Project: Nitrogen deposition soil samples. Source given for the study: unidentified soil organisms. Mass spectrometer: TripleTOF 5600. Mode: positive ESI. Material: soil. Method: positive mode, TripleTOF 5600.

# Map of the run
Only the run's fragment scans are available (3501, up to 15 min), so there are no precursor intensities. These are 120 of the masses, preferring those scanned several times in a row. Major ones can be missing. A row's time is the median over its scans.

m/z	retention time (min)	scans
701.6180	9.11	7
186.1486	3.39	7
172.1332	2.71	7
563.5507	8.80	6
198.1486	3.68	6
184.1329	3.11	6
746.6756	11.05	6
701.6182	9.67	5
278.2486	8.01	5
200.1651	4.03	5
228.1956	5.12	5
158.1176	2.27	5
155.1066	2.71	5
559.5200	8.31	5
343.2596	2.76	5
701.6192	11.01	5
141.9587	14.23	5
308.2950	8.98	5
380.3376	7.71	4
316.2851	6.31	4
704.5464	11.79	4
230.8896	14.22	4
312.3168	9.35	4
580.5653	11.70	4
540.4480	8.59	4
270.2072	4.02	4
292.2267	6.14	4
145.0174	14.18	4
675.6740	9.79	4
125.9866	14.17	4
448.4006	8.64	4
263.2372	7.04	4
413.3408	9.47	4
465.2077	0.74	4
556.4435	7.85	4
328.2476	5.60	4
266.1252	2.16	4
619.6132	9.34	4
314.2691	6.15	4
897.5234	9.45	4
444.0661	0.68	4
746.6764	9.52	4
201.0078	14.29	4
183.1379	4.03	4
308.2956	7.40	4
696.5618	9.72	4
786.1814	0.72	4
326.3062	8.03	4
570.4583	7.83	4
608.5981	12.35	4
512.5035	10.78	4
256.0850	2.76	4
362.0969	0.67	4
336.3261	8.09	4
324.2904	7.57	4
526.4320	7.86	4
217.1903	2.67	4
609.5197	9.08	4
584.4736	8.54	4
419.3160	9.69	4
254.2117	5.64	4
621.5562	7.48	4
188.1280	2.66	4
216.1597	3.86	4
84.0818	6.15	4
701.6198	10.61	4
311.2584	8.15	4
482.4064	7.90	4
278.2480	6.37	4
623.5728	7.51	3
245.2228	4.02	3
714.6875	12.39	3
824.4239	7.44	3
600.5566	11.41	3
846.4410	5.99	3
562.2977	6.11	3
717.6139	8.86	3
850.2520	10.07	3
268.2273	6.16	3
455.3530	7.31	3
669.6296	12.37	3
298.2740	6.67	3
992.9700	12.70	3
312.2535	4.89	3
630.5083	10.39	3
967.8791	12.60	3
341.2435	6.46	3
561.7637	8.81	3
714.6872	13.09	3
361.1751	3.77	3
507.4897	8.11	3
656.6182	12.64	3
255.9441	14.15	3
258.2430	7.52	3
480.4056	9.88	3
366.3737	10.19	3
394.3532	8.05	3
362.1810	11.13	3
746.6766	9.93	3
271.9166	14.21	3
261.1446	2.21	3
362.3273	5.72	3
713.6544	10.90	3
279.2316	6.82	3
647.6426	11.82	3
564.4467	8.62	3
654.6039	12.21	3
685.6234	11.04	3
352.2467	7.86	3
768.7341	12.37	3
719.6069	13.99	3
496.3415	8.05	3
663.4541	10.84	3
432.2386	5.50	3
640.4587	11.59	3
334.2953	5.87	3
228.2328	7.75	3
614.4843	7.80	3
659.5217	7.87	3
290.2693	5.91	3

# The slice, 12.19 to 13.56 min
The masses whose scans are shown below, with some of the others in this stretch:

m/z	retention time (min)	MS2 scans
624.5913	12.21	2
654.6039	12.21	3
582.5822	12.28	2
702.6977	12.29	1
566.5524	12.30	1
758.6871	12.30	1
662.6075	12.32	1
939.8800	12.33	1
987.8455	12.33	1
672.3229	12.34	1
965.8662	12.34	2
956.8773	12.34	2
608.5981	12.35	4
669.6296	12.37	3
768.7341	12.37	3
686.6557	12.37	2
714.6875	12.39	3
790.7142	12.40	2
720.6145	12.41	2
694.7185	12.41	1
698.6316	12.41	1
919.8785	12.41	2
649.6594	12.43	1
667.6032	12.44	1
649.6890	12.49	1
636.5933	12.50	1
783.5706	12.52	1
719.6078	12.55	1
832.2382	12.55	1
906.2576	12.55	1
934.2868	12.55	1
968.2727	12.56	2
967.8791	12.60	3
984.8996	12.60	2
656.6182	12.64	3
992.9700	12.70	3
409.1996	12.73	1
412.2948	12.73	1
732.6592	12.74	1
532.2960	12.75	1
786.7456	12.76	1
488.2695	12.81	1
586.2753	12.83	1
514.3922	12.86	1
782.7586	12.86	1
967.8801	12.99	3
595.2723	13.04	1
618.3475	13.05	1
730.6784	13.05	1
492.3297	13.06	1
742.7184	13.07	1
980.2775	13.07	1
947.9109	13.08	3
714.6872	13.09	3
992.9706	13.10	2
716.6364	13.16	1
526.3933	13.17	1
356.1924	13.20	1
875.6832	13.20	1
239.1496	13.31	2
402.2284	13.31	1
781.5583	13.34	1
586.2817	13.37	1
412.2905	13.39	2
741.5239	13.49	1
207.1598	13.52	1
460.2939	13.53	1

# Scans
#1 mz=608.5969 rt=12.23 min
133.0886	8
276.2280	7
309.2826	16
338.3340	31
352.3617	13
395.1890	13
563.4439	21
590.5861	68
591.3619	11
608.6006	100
Ion formula probably C39H78NO3+.

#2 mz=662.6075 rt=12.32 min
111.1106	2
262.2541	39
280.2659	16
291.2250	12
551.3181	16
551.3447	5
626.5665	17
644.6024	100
Ion formula probably C42H80NO4+.
Assigned peaks:
  262.2541: C18H32N+
  626.5665: C42H74O3+•
  644.6024: C42H78NO3+ loss of H2O

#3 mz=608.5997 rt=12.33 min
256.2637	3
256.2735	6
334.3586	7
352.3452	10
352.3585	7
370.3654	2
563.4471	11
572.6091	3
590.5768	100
Ion formula C39H78NO3+; adduct and structure open. Some main peaks are unassigned, so the spectrum may be mixed.

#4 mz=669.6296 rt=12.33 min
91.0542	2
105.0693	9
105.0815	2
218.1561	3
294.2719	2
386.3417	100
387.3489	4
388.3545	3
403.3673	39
[M+H]+ of C44H80N2O2; a weak lead is CCCCCCCCCCCCCCCCCC(=O)NCc1cccc(CNC(=O)CCCCCCCCCCCCCCCCC)c1 or something close to it. A better scan would help confirm this.
Assigned peaks:
  105.0693: C8H9+
  386.3417: C26H44NO+
  403.3673: C26H47N2O+

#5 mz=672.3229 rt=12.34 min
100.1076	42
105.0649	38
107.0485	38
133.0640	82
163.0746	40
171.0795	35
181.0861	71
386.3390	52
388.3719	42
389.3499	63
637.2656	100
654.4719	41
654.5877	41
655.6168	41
By mass alone: 105.0649 C3H9N2O2+. No formula scored well. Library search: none.

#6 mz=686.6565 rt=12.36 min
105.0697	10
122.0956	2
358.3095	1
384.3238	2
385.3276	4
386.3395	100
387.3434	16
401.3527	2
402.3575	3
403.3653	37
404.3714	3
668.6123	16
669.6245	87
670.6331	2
Comes out with scan 4, and together they fit one molecule, C44H80N2O2, as [M+H]+ there and [M+NH4]+ here. The ion is then C44H84N3O2+.

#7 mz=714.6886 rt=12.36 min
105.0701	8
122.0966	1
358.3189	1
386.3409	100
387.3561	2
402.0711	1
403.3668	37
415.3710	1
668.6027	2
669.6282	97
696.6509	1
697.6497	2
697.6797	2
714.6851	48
Neutral losses: C2H7N to 669.6282. By mass alone: 105.0701 C8H9+. Candidate ion formulas, none certain: C46H88N3O2+ 0.36. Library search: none.

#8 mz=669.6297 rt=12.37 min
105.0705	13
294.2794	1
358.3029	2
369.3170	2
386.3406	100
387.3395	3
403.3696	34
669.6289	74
[M+H]+ of C44H80N2O2; a weak lead is CCCCCCCCCCCCCCCCCC(=O)NCc1cccc(CNC(=O)CCCCCCCCCCCCCCCCC)c1 or something close to it.
Assigned peaks:
  105.0705: C8H9+
  386.3406: C26H44NO+
  403.3696: C26H47N2O+
  669.6289: C44H81N2O2+ (precursor)

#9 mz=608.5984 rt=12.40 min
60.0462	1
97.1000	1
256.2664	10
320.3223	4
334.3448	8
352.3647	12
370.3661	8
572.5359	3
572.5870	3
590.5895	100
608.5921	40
Likely formula C39H77NO3 ([M+H]+, ion C39H78NO3+). Likely class: Sphingolipids. A better scan would help confirm this.
Assigned peaks:
  370.3661: C23H48NO2+
  590.5895: C39H76NO2+ loss of H2O
  608.5921: C39H78NO3+ (precursor)

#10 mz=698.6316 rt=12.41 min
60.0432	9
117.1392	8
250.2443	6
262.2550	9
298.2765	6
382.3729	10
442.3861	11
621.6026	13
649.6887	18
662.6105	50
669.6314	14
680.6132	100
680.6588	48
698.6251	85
Ion formula probably C42H84NO6+.

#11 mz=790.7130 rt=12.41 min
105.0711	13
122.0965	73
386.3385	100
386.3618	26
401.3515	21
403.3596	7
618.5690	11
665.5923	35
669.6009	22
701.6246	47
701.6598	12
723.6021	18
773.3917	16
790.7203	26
By mass alone: 122.0965 C8H12N+, 105.0711 C8H9+. No formula scored well. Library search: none.

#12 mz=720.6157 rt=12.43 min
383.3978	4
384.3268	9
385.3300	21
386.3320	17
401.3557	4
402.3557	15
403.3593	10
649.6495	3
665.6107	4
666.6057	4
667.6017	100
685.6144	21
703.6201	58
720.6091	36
Ion formula probably C42H83NNaO6+. Another ion of the same compound would help confirm this. Some main peaks are unassigned, so the spectrum may be mixed.

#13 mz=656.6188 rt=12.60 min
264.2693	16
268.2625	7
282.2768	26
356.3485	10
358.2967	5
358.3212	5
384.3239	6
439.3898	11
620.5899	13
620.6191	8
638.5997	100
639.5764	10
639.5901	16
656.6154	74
Ion formula C40H82NO5+; adduct and structure open.

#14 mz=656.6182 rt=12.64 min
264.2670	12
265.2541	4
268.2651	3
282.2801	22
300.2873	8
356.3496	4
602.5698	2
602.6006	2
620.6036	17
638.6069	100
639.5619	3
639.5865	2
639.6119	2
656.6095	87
Neutral losses: H2O to 638.6069. Candidate ion formulas, none certain: C40H82NO5+ 0.94. Top candidate: [M+H]+ of C40H81NO5. Assuming C40H82NO5+: peaks explained: 638.6069 C40H80NO4+, 282.2801 C18H36NO+, 265.2541 C18H33O+. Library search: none.

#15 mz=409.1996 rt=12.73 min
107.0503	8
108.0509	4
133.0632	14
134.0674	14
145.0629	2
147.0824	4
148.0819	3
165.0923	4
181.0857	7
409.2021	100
By mass alone: 165.0923 C10H13O2+, 107.0503 C7H7O+. No formula scored well. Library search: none.

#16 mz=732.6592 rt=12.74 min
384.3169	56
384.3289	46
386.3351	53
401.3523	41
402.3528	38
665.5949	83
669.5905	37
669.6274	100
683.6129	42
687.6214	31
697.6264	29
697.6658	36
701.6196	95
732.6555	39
Neutral losses: CH5N to 701.6196, H2O + NH3 to 697.6264. No formula scored well. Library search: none.

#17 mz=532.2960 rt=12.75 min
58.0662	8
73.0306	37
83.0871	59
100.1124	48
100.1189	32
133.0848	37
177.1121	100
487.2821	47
By mass alone: 100.1124 C6H14N+, 58.0662 C3H8N+. No formula scored well. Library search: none.

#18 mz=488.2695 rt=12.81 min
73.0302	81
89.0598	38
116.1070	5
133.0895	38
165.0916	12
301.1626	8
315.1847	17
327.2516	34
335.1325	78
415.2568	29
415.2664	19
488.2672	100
Ion formula probably C20H42NO12+. A better scan would help confirm this.

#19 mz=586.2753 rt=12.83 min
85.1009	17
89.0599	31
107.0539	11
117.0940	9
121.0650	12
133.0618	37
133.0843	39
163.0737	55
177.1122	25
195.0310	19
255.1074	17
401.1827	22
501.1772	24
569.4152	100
By mass alone: 89.0599 C4H9O2+, 85.1009 C6H13+. Possible markers: 89.0599 (polyethylene glycol unit). No formula scored well. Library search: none.

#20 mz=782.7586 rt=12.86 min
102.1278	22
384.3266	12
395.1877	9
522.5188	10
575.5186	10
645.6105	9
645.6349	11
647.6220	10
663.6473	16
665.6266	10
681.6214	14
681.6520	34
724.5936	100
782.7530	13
Ion formula probably C49H100NO5+.

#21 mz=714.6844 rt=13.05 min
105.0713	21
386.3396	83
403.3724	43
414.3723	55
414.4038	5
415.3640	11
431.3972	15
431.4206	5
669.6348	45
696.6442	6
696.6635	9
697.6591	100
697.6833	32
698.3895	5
Likely formula C46H84N2O2 ([M+NH4]+, ion C46H88N3O2+).
Structure candidates for C46H84N2O2 [M+NH4]+, most likely first:
  CCCCCCCCCCCCCCCCCCCC(=O)NCc1cccc(CNC(=O)CCCCCCCCCCCCCCCCC)c1 (in silico): 0.16
  not listed: 0.84
Assigned peaks:
  386.3396: C26H44NO+
  414.3723: C28H48NO+
  414.4038: C24H52N3O2+
  431.3972: C28H51N2O+
  669.6348: C44H81N2O2+ loss of C2H7N
  697.6591: C46H85N2O2+ loss of NH3
  697.6833: C46H87N3O+•

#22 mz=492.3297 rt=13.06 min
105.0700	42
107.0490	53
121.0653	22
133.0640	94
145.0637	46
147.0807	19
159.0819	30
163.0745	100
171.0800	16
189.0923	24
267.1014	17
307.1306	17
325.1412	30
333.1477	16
By mass alone: 105.0700 C8H9+. No formula scored well. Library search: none.

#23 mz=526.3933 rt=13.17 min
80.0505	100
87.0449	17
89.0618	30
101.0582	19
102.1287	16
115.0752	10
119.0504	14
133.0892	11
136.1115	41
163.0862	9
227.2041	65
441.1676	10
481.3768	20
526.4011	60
By mass alone: 102.1287 C6H16N+, 87.0449 C4H7O2+, 80.0505 C5H6N+. No formula scored well. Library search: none.

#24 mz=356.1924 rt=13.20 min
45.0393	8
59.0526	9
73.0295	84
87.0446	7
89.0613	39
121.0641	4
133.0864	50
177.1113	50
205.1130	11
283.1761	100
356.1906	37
Ion formula probably C14H30NO9+.
Structure candidates for C14H26O9 [M+NH4]+, most likely first:
  O=COCCOCCOCCOCCOCCOCCOC=O (in silico): 0.09
  O=C(O)CCOCCOCCOCCOCCOCCC(=O)O: 0.04
  not listed: 0.87
Assigned peaks:
  73.0295: C3H5O2+
  87.0446: C4H7O2+
  121.0641: C8H9O+
  133.0864: C6H13O3+
  177.1113: C8H17O4+
  283.1761: C12H27O7+ loss of C2H3NO2
  356.1906: C14H30NO9+ (precursor)

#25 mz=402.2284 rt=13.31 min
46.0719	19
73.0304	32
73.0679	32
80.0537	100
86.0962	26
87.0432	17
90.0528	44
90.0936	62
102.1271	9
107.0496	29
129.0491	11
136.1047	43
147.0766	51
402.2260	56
By mass alone: 102.1271 C6H16N+, 87.0432 C4H7O2+, 86.0962 C5H12N+. Possible markers: 86.0962 (leucine or isoleucine immonium). No formula scored well. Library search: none.

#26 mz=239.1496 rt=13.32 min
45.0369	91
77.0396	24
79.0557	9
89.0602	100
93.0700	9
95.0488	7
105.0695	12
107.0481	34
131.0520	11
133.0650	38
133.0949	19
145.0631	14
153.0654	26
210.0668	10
By mass alone: 105.0695 C8H9+, 89.0602 C4H9O2+. Possible markers: 89.0602 (polyethylene glycol unit). No formula scored well. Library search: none.

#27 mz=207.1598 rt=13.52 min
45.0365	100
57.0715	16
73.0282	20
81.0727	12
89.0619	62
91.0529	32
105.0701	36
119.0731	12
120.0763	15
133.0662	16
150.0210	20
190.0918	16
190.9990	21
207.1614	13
Likely formula C10H22O4 ([M+H]+, ion C10H23O4+). Some main peaks are unassigned, so the spectrum may be mixed.

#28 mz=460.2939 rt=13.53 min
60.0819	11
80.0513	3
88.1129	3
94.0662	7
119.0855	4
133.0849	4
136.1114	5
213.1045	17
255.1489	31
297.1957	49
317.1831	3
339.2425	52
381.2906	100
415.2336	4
By mass alone: 94.0662 C6H8N+, 60.0819 C3H10N+. No formula scored well. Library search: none.

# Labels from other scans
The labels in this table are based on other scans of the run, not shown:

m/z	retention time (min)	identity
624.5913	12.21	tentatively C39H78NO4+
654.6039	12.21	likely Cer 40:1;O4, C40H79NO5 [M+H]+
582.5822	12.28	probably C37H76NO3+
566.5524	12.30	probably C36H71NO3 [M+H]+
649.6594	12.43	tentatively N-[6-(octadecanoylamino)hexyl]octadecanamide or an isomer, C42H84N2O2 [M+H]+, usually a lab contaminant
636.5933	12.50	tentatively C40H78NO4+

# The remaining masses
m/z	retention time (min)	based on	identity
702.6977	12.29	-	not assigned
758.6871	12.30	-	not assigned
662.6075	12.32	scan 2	tentatively C42H80NO4+
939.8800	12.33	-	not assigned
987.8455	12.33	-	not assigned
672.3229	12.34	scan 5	not assigned
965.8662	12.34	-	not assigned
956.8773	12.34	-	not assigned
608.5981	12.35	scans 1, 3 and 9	probably C39H77NO3 [M+H]+
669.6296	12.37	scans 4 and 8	tentatively CCCCCCCCCCCCCCCCCC(=O)NCc1cccc(CNC(=O)CCCCCCCCCCCCCCCCC)c1 or an isomer, C44H80N2O2 [M+H]+, usually a lab contaminant
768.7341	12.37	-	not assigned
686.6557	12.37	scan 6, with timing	probably [M+NH4]+ of the molecule that gives 669.6296 (C44H80N2O2), usually a lab contaminant
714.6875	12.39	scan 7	not assigned
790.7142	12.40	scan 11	not assigned
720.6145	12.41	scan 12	tentatively C42H83NNaO6+ (the spectrum may be mixed)
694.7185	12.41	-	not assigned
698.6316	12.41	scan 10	tentatively C42H84NO6+
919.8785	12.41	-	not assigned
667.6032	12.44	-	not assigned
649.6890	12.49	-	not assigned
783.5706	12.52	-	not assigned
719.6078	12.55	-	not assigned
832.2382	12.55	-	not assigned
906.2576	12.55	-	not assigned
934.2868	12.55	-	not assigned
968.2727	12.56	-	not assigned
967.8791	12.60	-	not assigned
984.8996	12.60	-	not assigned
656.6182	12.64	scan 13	probably C40H82NO5+
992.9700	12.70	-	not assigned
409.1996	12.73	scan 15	not assigned
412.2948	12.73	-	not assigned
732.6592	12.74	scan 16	not assigned
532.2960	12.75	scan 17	not assigned
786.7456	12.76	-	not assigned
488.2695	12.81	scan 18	tentatively C20H42NO12+
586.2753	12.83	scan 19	not assigned
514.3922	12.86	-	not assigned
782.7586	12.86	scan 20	tentatively C49H100NO5+
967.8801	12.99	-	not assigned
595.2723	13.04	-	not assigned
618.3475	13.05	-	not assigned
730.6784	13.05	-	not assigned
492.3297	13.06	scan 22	not assigned
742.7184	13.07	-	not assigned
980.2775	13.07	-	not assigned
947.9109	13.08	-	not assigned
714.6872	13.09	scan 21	probably C46H84N2O2 [M+NH4]+
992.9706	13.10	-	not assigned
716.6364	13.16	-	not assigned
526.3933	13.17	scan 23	not assigned
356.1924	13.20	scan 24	tentatively C14H30NO9+
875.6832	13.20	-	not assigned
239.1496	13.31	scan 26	not assigned
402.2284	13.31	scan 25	not assigned
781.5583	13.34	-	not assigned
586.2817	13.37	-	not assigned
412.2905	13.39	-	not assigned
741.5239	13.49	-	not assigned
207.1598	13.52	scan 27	probably C10H22O4 [M+H]+ (the spectrum may be mixed)
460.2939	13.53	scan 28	not assigned

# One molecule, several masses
- At 12.37 min, 2 masses probably come from one molecule, tentatively CCCCCCCCCCCCCCCCCC(=O)NCc1cccc(CNC(=O)CCCCCCCCCCCCCCCCC)c1 or an isomer (C44H80N2O2), usually a lab contaminant: 669.6296 [M+H]+ and 686.6557 [M+NH4]+.